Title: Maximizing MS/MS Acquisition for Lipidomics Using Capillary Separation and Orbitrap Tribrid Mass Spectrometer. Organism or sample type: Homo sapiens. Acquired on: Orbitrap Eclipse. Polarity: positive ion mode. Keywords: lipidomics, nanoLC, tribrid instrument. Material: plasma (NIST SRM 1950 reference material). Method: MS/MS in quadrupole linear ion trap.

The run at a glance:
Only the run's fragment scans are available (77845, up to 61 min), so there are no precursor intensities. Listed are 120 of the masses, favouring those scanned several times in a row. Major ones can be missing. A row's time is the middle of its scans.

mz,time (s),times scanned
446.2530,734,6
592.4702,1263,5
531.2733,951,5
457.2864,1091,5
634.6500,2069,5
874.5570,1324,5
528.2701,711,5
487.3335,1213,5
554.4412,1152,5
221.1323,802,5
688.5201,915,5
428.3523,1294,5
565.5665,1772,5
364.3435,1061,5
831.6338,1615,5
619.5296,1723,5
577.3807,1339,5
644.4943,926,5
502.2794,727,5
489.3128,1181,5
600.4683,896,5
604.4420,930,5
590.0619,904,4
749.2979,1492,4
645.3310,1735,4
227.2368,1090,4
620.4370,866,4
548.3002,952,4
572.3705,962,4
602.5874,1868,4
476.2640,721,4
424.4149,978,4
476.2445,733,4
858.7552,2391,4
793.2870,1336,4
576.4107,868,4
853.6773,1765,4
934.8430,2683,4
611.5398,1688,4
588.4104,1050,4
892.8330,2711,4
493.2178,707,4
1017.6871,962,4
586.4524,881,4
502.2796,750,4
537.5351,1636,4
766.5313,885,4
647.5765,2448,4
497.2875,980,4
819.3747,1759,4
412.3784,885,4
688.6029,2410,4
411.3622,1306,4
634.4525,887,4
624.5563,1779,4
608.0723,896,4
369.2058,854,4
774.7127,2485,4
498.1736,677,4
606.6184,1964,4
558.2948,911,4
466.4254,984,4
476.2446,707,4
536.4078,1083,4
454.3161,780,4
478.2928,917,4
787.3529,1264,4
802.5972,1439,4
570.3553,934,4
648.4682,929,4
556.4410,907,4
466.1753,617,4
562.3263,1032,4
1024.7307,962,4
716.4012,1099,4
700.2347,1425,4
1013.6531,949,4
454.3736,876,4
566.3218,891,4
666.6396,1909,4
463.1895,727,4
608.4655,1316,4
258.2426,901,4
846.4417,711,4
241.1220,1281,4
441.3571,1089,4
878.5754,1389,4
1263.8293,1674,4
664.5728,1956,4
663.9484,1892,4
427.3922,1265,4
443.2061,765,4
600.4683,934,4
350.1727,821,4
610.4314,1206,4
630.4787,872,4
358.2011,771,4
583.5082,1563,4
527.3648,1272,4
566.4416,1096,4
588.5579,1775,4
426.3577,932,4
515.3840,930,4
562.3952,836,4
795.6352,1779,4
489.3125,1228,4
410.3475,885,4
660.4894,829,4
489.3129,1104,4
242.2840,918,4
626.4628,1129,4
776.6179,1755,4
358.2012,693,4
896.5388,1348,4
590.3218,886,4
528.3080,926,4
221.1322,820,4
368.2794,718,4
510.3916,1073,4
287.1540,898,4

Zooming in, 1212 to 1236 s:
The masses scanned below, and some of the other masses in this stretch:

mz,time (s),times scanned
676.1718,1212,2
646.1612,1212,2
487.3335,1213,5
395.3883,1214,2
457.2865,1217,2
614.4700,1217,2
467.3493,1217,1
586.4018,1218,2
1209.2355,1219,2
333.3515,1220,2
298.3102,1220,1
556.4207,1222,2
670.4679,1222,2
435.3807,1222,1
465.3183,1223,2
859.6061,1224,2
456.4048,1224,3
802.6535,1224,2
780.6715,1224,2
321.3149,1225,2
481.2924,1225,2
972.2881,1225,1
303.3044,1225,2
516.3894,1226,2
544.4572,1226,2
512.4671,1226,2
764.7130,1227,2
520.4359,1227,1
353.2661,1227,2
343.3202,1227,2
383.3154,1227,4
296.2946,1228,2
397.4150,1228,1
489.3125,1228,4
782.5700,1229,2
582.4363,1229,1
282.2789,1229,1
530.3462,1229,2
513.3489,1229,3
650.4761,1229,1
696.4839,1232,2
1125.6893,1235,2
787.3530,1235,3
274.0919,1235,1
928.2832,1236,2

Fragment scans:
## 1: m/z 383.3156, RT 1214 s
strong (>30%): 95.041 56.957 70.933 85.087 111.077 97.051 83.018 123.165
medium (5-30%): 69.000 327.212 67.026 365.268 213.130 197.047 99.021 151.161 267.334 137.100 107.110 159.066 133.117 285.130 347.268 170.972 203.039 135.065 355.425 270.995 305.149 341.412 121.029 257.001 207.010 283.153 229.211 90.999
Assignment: Composition C23H43O4+; not identified further. This scan alone may not settle the call.

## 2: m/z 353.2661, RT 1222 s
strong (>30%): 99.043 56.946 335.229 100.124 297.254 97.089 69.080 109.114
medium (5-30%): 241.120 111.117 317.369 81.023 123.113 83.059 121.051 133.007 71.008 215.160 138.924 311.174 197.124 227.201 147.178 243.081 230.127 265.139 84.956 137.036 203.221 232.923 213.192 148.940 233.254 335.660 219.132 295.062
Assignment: No annotation.

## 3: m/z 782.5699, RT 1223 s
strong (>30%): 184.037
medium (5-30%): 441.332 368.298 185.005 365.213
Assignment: Likely the lipid PC 36:4 (C44H80NO8P, [M+H]+). Estimated probability 0.74.
Peaks: 441.332: C22H50O6P+; 365.213: C27H27N+•; 184.037: C4H11NO5P+

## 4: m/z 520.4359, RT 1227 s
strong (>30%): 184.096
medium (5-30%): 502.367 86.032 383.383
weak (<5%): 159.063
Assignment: Ranked ion formulas (unconfirmed): C32H58NO4+, score 0.25.

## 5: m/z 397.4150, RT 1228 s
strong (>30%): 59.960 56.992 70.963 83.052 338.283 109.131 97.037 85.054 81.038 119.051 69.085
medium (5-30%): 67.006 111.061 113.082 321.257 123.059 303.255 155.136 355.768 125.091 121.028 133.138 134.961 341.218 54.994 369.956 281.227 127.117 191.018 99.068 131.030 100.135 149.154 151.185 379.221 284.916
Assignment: Not annotated.

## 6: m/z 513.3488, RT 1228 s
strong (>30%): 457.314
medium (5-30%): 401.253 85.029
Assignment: Best ion formula, uncertain: C32H50O3P+. This scan alone may not settle the call. Much of the strong signal is not assigned to this ion.

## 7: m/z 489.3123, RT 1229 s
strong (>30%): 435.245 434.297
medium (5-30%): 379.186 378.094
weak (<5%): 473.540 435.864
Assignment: Composition C29H46O4P+; not identified further. This scan alone may not settle the call. Much of the strong signal is not assigned to this ion.

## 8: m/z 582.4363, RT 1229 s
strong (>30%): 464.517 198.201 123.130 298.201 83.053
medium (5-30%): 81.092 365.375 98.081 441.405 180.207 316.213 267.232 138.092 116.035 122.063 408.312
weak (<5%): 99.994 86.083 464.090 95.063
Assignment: Best ion formula, uncertain: C33H60NO7+.

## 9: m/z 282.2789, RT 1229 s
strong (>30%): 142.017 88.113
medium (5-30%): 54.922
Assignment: Best ion formula, uncertain: C18H36NO+. Much of the strong signal is not assigned to this ion.

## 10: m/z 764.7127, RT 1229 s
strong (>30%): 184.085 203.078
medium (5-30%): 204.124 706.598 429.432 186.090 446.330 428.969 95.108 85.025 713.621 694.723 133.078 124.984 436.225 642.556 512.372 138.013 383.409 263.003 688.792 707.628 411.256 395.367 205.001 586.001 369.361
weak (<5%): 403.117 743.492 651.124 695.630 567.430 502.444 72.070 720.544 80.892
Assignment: Best ion formula, uncertain: C48H94NO5+. Much of the strong signal is not assigned to this ion.

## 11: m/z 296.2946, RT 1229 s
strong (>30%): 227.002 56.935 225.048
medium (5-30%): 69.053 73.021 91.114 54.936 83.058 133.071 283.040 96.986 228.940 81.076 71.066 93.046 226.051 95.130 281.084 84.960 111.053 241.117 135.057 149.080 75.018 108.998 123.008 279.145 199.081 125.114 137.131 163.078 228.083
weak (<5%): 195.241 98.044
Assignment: Best ion formula, uncertain: C19H38NO+. Another ion of the same compound would help confirm this. Much of the strong signal is not assigned to this ion.

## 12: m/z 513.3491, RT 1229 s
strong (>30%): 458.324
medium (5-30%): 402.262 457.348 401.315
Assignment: Best ion formula, uncertain: C32H50O3P+. This scan alone may not settle the call. Much of the strong signal is not assigned to this ion.

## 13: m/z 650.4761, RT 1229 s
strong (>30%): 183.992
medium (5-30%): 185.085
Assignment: Best ion formula, uncertain: C34H69NO8P+. This scan alone may not settle the call. Estimated probability 0.83.
Peaks: 183.992: C7H5O4P+•

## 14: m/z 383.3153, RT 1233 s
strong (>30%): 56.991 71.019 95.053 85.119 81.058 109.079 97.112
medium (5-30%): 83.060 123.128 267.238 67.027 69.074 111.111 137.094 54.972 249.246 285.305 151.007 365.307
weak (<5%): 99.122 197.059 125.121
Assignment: Composition C23H43O4+; not identified further. This scan alone may not settle the call. Much of the strong signal is not assigned to this ion.

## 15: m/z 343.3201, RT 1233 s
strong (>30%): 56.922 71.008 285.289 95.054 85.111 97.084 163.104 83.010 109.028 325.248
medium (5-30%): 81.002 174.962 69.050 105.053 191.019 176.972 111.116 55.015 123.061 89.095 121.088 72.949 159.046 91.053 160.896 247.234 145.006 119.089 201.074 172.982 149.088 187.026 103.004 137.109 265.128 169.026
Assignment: Not annotated.

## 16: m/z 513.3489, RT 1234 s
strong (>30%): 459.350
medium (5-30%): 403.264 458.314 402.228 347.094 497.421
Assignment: Best ion formula, uncertain: C32H50O3P+. This scan alone may not settle the call. Much of the strong signal is not assigned to this ion.

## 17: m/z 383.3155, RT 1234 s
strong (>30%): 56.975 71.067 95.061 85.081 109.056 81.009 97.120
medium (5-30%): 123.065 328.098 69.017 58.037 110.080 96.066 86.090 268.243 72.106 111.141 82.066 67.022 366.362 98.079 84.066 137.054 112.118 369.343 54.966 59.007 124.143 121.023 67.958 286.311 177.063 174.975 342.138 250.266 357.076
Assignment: Composition C23H43O4+; not identified further. This scan alone may not settle the call. Much of the strong signal is not assigned to this ion.

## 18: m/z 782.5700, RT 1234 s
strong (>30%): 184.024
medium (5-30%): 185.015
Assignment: Likely formula C44H80NO8P ([M+H]+, ion C44H81NO8P+). Estimated probability 0.75.
Peaks: 184.024: C7H6NO5+

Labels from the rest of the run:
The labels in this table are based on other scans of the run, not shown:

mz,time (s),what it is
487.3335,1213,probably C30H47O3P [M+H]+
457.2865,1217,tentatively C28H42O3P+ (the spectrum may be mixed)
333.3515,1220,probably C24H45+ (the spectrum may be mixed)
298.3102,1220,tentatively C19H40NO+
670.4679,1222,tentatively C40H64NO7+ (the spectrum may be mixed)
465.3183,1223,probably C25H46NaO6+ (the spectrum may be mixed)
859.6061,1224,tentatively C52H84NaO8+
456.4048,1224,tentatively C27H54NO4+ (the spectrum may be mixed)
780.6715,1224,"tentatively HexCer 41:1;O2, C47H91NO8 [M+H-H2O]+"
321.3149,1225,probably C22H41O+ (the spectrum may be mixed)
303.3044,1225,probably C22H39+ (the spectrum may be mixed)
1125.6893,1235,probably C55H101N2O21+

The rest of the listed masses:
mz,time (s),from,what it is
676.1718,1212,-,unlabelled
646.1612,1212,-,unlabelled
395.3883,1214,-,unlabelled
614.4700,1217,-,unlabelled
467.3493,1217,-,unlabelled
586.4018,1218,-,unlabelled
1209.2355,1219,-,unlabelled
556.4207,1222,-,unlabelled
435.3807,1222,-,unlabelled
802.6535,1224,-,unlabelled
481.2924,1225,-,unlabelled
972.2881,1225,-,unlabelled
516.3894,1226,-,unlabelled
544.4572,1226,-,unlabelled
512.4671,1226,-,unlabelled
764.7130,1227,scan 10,tentatively C48H94NO5+ (the spectrum may be mixed)
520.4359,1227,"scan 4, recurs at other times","unlabelled (perhaps background, or a peak's tail)"
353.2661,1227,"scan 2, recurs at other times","unlabelled (perhaps background, or a peak's tail)"
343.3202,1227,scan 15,unlabelled
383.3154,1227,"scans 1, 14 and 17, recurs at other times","probably C23H43O4+ (perhaps background, or a peak's tail)"
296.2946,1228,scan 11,tentatively C19H38NO+ (the spectrum may be mixed)
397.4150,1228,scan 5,unlabelled
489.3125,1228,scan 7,probably C29H46O4P+ (the spectrum may be mixed)
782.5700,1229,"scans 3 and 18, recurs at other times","likely PC 36:4, C44H80NO8P [M+H]+ (perhaps background, or a peak's tail)"
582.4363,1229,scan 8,tentatively C33H60NO7+
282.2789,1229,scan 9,tentatively C18H36NO+ (the spectrum may be mixed)
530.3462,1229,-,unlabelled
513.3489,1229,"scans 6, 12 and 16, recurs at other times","tentatively C32H50O3P+ (the spectrum may be mixed) (perhaps background, or a peak's tail)"
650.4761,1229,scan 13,tentatively C34H69NO8P+
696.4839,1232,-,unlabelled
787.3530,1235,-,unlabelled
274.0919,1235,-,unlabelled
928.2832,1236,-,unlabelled